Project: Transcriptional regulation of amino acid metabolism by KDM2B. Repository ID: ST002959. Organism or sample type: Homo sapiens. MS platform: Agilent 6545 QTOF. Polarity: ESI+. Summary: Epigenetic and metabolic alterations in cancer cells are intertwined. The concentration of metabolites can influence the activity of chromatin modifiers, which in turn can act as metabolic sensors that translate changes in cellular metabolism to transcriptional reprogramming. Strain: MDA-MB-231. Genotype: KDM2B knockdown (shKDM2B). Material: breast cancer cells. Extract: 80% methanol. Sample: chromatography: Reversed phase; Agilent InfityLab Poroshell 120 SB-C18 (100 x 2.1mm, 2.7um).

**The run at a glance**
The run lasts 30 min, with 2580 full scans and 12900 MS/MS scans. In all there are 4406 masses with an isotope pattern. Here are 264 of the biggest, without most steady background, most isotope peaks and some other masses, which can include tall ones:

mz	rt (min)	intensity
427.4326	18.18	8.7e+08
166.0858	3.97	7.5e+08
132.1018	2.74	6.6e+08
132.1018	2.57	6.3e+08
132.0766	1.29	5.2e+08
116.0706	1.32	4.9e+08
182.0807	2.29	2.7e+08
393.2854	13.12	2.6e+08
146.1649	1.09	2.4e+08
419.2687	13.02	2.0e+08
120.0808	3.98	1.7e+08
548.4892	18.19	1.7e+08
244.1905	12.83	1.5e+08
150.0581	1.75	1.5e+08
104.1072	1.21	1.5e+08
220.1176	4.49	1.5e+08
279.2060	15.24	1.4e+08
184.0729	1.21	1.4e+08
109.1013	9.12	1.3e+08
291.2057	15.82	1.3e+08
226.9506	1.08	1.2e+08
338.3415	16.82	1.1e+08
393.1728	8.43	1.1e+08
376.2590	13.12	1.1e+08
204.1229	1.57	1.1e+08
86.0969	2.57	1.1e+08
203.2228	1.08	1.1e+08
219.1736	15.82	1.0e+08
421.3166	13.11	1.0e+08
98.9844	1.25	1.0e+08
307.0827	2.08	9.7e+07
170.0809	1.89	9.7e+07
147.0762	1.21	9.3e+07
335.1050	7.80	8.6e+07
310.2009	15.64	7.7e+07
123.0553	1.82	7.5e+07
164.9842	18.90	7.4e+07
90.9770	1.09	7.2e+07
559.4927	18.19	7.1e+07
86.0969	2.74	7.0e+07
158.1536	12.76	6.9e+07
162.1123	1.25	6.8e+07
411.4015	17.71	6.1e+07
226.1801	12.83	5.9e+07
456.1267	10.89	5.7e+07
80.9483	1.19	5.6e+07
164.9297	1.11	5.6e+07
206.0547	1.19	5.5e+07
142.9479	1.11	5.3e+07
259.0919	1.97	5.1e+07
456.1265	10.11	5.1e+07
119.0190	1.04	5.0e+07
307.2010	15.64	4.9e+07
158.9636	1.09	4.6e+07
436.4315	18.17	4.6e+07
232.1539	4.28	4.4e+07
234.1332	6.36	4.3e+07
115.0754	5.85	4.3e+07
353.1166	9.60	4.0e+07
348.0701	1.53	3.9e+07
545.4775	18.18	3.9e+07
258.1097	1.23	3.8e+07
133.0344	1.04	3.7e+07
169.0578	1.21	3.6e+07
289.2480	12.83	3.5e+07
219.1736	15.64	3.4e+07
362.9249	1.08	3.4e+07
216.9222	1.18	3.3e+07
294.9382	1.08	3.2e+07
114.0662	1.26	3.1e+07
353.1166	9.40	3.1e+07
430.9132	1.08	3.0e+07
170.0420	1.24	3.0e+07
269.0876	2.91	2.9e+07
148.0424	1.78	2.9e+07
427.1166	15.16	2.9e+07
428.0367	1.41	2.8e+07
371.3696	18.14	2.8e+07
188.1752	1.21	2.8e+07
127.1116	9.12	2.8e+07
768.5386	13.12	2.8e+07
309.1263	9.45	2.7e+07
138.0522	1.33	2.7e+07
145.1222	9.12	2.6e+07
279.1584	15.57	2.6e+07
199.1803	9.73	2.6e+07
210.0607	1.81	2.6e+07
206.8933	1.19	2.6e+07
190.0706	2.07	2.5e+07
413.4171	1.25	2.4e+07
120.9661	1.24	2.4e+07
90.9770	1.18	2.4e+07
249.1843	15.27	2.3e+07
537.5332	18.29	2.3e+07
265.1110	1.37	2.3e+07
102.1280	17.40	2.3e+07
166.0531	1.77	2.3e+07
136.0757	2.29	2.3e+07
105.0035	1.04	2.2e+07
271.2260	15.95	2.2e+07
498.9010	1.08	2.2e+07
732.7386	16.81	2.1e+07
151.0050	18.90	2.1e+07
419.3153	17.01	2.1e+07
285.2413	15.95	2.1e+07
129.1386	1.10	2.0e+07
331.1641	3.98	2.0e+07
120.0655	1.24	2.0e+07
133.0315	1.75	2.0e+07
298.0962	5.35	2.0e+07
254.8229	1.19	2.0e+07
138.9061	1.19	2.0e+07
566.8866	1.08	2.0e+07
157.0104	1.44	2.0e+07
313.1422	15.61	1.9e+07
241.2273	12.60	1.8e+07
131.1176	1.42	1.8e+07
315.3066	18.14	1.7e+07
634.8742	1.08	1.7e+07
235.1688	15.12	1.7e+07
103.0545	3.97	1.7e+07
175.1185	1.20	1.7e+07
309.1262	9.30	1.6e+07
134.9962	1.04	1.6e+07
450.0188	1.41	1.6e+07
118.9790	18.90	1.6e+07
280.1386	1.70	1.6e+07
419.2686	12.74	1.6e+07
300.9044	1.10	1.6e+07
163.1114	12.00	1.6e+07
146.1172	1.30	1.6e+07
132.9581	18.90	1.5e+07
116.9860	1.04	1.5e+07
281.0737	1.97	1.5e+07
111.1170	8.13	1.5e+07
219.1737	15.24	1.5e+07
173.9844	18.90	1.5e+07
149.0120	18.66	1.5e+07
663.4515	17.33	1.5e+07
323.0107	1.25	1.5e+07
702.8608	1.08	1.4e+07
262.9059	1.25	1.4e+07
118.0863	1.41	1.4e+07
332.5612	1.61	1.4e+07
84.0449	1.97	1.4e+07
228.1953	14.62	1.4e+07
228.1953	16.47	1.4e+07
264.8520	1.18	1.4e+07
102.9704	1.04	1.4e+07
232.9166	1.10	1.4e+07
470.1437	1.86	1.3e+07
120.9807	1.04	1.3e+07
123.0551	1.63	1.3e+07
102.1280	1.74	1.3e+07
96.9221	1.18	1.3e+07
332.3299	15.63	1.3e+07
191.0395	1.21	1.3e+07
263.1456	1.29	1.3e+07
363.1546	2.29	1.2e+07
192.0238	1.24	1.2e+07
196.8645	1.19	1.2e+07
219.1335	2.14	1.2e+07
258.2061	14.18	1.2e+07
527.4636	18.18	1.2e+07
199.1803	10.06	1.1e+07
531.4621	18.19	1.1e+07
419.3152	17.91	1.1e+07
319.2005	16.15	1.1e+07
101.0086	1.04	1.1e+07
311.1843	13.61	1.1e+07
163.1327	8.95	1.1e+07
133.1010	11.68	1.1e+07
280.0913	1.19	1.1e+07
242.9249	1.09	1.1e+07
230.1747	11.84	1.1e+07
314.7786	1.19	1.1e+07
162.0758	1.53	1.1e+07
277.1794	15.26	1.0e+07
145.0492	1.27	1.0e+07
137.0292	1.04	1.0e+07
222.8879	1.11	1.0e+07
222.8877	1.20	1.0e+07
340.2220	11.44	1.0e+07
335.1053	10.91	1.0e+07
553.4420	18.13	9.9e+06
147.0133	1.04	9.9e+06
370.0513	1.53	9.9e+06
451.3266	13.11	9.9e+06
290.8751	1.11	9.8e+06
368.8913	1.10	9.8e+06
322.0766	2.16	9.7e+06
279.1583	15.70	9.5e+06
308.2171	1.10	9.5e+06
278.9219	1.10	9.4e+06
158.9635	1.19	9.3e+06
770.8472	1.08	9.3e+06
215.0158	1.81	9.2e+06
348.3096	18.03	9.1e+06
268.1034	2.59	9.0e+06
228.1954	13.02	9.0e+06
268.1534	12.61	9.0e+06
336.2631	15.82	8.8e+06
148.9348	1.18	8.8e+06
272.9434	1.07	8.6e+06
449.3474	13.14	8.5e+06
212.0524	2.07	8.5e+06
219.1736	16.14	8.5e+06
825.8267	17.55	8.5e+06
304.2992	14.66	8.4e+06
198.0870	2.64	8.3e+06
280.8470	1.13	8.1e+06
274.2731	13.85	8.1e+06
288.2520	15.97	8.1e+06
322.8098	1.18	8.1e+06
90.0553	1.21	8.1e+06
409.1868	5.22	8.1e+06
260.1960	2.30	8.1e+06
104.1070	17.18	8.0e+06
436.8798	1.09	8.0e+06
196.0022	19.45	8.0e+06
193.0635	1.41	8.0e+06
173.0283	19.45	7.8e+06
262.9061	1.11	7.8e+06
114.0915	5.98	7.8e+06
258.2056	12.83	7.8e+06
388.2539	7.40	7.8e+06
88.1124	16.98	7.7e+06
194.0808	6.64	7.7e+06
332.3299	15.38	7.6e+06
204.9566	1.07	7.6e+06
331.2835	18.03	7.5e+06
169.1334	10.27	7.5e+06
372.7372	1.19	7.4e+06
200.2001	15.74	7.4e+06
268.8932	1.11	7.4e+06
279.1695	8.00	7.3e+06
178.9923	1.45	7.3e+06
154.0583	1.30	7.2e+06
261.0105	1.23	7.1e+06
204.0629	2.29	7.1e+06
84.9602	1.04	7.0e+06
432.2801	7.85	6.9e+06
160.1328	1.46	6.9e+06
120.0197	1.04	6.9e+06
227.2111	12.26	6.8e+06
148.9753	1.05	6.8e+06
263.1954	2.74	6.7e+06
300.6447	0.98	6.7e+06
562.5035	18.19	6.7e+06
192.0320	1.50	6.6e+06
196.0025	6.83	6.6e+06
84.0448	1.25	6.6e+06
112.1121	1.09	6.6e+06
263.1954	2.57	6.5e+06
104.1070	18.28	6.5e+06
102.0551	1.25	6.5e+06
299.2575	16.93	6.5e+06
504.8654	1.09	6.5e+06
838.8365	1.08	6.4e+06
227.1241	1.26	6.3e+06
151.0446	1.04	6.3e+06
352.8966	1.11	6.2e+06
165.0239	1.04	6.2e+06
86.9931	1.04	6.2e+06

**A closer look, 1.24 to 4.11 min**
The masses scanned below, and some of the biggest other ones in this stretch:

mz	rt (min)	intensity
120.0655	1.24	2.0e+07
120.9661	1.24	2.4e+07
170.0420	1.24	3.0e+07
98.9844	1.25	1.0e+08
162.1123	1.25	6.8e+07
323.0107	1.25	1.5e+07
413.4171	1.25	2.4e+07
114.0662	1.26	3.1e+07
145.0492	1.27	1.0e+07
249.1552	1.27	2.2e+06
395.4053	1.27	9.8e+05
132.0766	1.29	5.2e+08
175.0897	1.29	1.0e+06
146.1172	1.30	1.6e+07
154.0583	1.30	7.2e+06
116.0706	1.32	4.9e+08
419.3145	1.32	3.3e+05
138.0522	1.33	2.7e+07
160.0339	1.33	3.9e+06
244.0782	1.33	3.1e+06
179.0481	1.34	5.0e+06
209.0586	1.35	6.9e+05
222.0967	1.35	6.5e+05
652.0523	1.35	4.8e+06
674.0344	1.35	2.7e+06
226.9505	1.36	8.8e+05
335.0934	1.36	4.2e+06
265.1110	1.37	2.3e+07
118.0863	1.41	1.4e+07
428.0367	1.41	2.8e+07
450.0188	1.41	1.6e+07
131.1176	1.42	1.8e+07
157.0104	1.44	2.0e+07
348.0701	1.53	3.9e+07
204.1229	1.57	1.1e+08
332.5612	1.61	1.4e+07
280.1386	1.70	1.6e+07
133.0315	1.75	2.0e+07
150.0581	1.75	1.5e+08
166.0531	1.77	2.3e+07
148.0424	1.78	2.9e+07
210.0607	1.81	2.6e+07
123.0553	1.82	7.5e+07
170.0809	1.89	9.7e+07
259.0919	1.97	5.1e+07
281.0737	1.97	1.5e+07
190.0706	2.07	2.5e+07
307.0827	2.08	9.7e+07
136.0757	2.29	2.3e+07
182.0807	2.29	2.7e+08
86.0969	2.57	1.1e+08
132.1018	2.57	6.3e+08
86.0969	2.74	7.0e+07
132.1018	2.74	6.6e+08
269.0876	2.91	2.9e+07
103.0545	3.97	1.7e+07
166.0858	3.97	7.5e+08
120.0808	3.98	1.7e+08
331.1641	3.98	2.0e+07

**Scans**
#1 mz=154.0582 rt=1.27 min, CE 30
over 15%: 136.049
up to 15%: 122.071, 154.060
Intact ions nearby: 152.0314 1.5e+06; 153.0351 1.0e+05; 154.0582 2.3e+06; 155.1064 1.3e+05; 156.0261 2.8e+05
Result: [M+Na]+ of C4H9N3O2, probably Creatine, CN(CC(=O)O)C(=N)N. Estimated probability 0.78. Likely class: Carboxylic acids and derivatives.
Structure candidates for C4H9N3O2 [M+Na]+, most likely first:
  Creatine, CN(CC(=O)O)C(=N)N 78%
  2-carbamimidamidopropanoic acid, CC(NC(=N)N)C(=O)O 5%
  none of these 17%
Peak formulas, by exact mass:
  m/z 154.060 C4H9N3NaO2+ precursor
  m/z 136.049 C4H7N3NaO+ loss of H2O

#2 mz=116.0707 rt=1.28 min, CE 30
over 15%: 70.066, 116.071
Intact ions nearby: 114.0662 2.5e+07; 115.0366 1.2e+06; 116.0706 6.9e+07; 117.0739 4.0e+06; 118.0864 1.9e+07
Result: Ion formula C5H10NO2+; adduct and structure open. Estimated probability 1.00. Likely class: Carboxylic acids and derivatives. May be an in-source fragment.
Peak formulas, by exact mass:
  m/z 116.071 C5H10NO2+ precursor
  m/z 70.066 C4H8N+ loss of CH2O2

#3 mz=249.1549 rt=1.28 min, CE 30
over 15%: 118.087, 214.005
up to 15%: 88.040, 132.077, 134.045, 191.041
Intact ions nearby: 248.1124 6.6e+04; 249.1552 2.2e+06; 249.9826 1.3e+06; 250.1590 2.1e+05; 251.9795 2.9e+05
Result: Formula candidates: C9H21N4O4+, score 0.64. The first would be C9H20N4O4 as [M+H]+. If C9H21N4O4+: fragment formulas: 134.045 C4H8NO4+, 132.077 C4H10N3O2+, 118.087 C5H12NO2+, 88.040 C3H6NO2+.

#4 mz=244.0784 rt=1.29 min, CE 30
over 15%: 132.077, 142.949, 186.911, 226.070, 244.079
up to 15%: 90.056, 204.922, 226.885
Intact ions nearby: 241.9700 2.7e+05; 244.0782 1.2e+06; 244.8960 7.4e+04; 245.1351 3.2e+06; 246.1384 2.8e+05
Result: Ion C8H15NNaO6+, likely [M+Na]+ of C8H15NO6; structure open.

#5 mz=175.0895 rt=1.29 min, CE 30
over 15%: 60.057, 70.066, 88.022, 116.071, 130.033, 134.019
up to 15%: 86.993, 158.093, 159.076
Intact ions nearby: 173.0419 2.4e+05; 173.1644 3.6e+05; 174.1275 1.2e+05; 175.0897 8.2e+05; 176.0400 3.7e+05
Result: Tentative composition C7H15N2OS+. Estimated probability 0.51.
Peak formulas, by exact mass:
  m/z 130.033 C5H8NOS+ loss of C2H7N
  m/z 88.022 C3H6NS+ loss of C4H9NO
  m/z 70.066 C4H8N+

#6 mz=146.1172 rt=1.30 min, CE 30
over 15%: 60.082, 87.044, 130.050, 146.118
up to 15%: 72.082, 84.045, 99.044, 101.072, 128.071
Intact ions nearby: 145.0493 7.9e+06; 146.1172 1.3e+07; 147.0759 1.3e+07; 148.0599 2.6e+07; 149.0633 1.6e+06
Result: Tentative composition C7H16NO2+. This spectrum alone may not be enough to confirm it. Estimated probability 0.79.
Peak formulas, by exact mass:
  m/z 146.118 C7H16NO2+ precursor
  m/z 87.044 C4H7O2+ loss of C3H9N
  m/z 84.045 C4H6NO+
  m/z 72.082 C4H10N+ loss of C3H6O2
  m/z 60.082 C3H10N+ loss of C4H6O2

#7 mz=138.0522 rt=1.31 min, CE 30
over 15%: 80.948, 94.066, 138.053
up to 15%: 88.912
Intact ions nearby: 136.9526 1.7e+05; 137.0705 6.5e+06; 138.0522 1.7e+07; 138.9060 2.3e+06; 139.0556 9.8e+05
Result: Elutes with scan 2, and the two masses fit one molecule, C5H9NO2, as [M+H]+ there and [M+Na]+ here. So this ion is probably C5H9NNaO2+.

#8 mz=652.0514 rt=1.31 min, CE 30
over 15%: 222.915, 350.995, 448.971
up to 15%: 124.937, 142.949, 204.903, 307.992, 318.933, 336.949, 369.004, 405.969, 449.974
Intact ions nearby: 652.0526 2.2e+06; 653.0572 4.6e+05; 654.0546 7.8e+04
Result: Likely inorganic or metal-containing ion. Estimated probability 0.80.

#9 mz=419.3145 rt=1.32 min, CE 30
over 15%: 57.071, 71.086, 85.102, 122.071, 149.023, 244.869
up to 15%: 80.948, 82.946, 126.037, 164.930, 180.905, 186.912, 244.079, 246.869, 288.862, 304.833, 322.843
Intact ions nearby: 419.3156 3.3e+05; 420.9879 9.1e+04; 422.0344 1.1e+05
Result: Ion C26H43O4+, likely [M+H]+ of C26H42O4; structure open. Estimated probability 0.84. Likely class: Benzene and substituted derivatives. A better scan would help confirm this.
Structure candidates for C26H42O4 [M+H]+, most likely first:
  Maxacalcitol, C=C1C(=CC=C2CCCC3(C)C2CCC3C(C)OCCC(C)(C)O)CC(O)CC1O 21%
  Diisononyl phthalate, CC(C)CCCCCCOC(=O)c1ccccc1C(=O)OCCCCCCC(C)C 8%
  bis(4,5-dimethylheptyl) benzene-1,2-dicarboxylate, CCC(C)C(C)CCCOC(=O)c1ccccc1C(=O)OCCCC(C)C(C)CC 5%
  Octyl decyl phthalate, CCCCCCCCCCOC(=O)c1ccccc1C(=O)OCCCCCCCC 4%
  Bis(3,5,5-trimethylhexyl) phthalate, CC(CCOC(=O)c1ccccc1C(=O)OCCC(C)CC(C)(C)C)CC(C)(C)C 3%
  none of these 59%
Peak formulas, by exact mass:
  m/z 149.023 C8H5O3+
  m/z 85.102 C6H13+
  m/z 71.086 C5H11+
  m/z 57.071 C4H9+

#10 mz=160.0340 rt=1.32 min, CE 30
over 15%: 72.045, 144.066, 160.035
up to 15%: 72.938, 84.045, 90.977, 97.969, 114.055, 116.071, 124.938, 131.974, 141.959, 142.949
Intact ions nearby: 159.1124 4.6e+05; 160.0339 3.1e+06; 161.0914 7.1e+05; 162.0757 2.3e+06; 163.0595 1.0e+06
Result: Comes out with scan 2, and the two masses fit one molecule, C5H9NO2, as [M+H]+ there and [M+2Na-H]+ here. Without that clue: Unknown.

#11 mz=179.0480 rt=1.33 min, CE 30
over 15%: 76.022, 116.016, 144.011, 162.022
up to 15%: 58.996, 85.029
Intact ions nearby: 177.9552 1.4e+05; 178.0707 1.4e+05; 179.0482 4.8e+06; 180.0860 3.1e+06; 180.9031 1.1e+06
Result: Level 2: Cys-gly | C5H10N2O3S | [M+H]+ | NC(CS)C(O)=NCC(=O)O. Belongs to Organic acids and derivatives / Carboxylic acids and derivatives.
Peak formulas, by exact mass:
  m/z 162.022 C5H8NO3S+ loss of NH3
  m/z 144.011 C5H6NO2S+ loss of H2O + NH3
  m/z 116.016 C4H6NOS+ loss of CH5NO2
  m/z 76.022 C2H6NS+
  m/z 58.996 C2H3S+

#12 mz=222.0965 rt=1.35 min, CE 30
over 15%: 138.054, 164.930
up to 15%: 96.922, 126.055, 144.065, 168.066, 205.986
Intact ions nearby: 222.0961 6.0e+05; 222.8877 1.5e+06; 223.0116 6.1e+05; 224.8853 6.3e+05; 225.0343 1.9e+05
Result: Appears at about the same time as scan 4, and the two masses fit one molecule, C8H15NO6, as [M+Na]+ there and [M+H]+ here. The ion is then C8H16NO6+.

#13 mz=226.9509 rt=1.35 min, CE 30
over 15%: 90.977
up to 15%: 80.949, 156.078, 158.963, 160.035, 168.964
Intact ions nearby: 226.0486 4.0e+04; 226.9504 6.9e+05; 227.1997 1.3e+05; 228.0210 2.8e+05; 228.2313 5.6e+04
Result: Likely salt cluster ion. Estimated probability 0.80.

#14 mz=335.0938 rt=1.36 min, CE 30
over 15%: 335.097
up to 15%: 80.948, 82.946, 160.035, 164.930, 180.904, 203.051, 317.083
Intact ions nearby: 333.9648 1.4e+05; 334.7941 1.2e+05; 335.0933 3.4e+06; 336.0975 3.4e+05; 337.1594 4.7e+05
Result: Ion C11H20NaO10+, likely [M+Na]+ of C11H20O10; structure open.

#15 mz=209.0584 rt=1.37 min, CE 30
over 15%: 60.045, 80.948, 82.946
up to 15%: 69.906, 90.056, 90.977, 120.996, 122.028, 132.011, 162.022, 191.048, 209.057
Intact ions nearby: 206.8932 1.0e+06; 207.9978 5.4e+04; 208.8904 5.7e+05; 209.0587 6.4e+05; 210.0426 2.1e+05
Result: Tentatively Ser-Cys, NC(CO)C(=O)NC(CS)C(=O)O or a related isomer (C6H12N2O4S, [M+H]+). Much of the strong signal is not assigned to this ion.

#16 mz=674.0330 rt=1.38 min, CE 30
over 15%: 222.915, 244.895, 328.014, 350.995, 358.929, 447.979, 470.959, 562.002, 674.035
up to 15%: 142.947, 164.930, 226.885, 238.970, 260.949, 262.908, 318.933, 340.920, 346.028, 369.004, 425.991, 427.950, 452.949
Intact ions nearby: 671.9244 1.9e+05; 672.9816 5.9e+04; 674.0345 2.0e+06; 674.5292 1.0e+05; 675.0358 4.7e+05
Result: Likely inorganic or metal-containing ion. Estimated probability 0.80.

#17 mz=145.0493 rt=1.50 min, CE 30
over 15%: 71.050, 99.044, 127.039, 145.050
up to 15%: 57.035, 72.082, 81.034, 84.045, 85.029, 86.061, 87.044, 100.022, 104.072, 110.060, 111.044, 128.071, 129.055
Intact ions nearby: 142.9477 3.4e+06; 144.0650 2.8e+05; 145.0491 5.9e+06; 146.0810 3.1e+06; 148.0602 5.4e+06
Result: Ion formula C6H9O4+; adduct and structure open. May be an in-source fragment. Estimated probability 1.00.
Peak formulas, by exact mass:
  m/z 145.050 C6H9O4+ precursor
  m/z 127.039 C6H7O3+ loss of H2O
  m/z 99.044 C5H7O2+ loss of CH2O2
  m/z 87.044 C4H7O2+ loss of C2H2O2
  m/z 85.029 C4H5O2+ loss of C2H4O2
  m/z 81.034 C5H5O+ loss of CH2O2 + H2O
  m/z 71.050 C4H7O+ loss of C2H2O3
  m/z 57.035 C3H5O+ loss of C3H4O3

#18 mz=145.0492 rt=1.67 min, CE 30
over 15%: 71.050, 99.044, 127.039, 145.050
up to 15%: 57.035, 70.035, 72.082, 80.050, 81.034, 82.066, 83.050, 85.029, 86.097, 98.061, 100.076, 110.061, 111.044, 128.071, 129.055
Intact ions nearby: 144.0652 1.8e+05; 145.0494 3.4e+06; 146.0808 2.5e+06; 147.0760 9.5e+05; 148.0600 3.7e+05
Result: Ion formula C6H9O4+; adduct and structure open. May be an in-source fragment. Estimated probability 1.00.
Peak formulas, by exact mass:
  m/z 145.050 C6H9O4+ precursor
  m/z 127.039 C6H7O3+ loss of H2O
  m/z 99.044 C5H7O2+ loss of CH2O2
  m/z 85.029 C4H5O2+ loss of C2H4O2
  m/z 83.050 C5H7O+ loss of CH2O3
  m/z 81.034 C5H5O+ loss of CH2O2 + H2O
  m/z 71.050 C4H7O+ loss of C2H2O3
  m/z 57.035 C3H5O+ loss of C3H4O3

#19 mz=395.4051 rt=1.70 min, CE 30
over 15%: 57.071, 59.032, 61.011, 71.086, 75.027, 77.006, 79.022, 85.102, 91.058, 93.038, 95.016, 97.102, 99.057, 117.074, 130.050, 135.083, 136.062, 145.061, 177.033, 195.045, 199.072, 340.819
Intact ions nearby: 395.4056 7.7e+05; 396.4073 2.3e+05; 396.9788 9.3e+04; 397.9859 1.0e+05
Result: Fragments with one fitting formula: 145.061 C5H9N2O3+, 136.062 C5H6N5+, 97.102 C7H13+, 85.102 C6H13+, 71.086 C5H11+.

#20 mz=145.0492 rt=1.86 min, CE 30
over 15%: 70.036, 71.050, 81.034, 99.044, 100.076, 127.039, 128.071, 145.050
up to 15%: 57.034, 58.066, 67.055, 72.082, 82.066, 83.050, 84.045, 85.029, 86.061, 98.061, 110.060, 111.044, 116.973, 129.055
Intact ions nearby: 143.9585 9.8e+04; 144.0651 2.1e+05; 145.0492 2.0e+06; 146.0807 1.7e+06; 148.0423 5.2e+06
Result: Ion formula C6H9O4+; adduct and structure open. May be an in-source fragment. Estimated probability 1.00.
Peak formulas, by exact mass:
  m/z 145.050 C6H9O4+ precursor
  m/z 127.039 C6H7O3+ loss of H2O
  m/z 99.044 C5H7O2+ loss of CH2O2
  m/z 85.029 C4H5O2+ loss of C2H4O2
  m/z 83.050 C5H7O+ loss of CH2O3
  m/z 81.034 C5H5O+ loss of CH2O2 + H2O
  m/z 71.050 C4H7O+ loss of C2H2O3
  m/z 67.055 C5H7+ loss of CH2O4
  m/z 57.034 C3H5O+ loss of C3H4O3

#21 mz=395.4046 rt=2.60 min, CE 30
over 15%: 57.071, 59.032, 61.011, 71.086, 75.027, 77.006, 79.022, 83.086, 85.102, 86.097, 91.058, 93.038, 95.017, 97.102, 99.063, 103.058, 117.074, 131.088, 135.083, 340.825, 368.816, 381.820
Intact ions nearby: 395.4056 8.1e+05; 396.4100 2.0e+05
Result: Fragments with one fitting formula: 97.102 C7H13+, 86.097 C5H12N+, 85.102 C6H13+, 83.086 C6H11+, 71.086 C5H11+.

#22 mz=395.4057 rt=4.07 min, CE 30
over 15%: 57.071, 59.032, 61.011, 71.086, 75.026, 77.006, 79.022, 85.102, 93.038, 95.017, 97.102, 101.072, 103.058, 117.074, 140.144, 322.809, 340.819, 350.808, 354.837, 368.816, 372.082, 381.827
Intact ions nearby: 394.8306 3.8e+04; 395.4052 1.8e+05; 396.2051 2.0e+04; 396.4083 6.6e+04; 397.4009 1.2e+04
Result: Fragments with one fitting formula: 140.144 C9H18N+, 101.072 C4H9N2O+, 97.102 C7H13+, 85.102 C6H13+, 71.086 C5H11+.

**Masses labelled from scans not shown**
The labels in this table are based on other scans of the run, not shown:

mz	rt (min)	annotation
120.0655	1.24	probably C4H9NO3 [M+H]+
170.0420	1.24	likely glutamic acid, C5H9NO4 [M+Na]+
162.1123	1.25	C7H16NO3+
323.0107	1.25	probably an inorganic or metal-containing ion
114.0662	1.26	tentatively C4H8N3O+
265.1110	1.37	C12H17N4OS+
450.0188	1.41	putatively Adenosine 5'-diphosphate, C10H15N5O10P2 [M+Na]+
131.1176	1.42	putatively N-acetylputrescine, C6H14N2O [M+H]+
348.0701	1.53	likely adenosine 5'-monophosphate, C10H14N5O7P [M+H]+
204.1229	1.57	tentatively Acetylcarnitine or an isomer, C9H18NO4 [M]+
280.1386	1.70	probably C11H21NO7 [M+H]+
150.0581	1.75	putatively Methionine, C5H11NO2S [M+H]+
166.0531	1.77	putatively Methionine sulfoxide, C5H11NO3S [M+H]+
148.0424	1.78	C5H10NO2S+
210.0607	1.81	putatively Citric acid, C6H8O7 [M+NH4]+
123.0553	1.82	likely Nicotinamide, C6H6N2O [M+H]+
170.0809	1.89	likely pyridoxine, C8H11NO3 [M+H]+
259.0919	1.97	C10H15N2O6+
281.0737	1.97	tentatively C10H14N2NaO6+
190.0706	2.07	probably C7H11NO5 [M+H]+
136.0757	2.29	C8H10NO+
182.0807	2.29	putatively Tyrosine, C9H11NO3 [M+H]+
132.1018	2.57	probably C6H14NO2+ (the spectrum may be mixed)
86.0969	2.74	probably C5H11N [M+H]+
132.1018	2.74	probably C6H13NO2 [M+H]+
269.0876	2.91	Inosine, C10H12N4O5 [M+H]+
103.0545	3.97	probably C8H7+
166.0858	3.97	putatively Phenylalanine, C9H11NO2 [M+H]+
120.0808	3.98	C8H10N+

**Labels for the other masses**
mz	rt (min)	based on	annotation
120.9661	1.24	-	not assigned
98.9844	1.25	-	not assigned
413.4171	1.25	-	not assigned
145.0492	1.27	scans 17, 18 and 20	C6H9O4+
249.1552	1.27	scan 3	not assigned
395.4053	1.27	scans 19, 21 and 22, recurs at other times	not assigned (perhaps background, or a peak's tail)
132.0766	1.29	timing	probably [M+H]+ of the molecule that gives 154.0583 (likely Creatine)
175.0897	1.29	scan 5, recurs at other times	tentatively C7H15N2OS+ (perhaps background, or a peak's tail)
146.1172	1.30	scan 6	tentatively C7H16NO2+
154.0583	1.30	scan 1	likely Creatine, C4H9N3O2 [M+Na]+
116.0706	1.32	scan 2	C5H10NO2+, which with 138.0522 and 160.0339 fits [M+H]+ of C5H9NO2
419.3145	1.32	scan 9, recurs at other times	probably C26H42O4 [M+H]+ (perhaps background, or a peak's tail)
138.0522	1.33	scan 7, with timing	probably [M+Na]+ of the molecule that gives 116.0706 (C5H9NO2)
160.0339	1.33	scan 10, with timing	probably [M+2Na-H]+ of the molecule that gives 116.0706 (C5H9NO2)
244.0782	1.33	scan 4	probably C8H15NO6 [M+Na]+
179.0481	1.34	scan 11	putatively Cys-gly, C5H10N2O3S [M+H]+
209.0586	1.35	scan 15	tentatively Ser-Cys or an isomer, C6H12N2O4S [M+H]+ (the spectrum may be mixed)
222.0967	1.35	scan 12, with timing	probably [M+H]+ of the molecule that gives 244.0782 (C8H15NO6)
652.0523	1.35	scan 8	probably an inorganic or metal-containing ion
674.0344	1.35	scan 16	probably an inorganic or metal-containing ion
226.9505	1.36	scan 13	probably a salt cluster ion
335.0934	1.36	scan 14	probably C11H20O10 [M+Na]+
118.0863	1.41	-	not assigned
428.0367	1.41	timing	probably [M+H]+ of the molecule that gives 450.0188 (putatively Adenosine 5'-diphosphate)
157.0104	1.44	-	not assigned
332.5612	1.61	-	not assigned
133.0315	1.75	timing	probably [M+H-NH3]+ of the molecule that gives 150.0581 (putatively Methionine)
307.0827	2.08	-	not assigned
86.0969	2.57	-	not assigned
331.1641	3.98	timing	probably [2M+H]+ of the molecule that gives 166.0858 (putatively Phenylalanine)

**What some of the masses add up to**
- At 1.30 min, 2 masses probably come from one molecule, likely Creatine (C4H9N3O2): 154.0583 [M+Na]+ and 132.0766 [M+H]+.
- At 1.32 min, 3 masses probably come from one molecule, C5H9NO2: 116.0706 [M+H]+, 138.0522 [M+Na]+ and 160.0339 [M+2Na-H]+.
- At 1.33 min, 2 masses probably come from one molecule, C8H15NO6: 244.0782 [M+Na]+ and 222.0967 [M+H]+.
- At 1.41 min, 2 masses probably come from one molecule, putatively Adenosine 5'-diphosphate (C10H15N5O10P2): 450.0188 [M+Na]+ and 428.0367 [M+H]+.
- At 1.75 min, 2 masses probably come from one molecule, putatively Methionine (C5H11NO2S): 150.0581 [M+H]+ and 133.0315 [M+H-NH3]+.
- At 3.97 min, 2 masses probably come from one molecule, putatively Phenylalanine (C9H11NO2): 166.0858 [M+H]+ and 331.1641 [2M+H]+.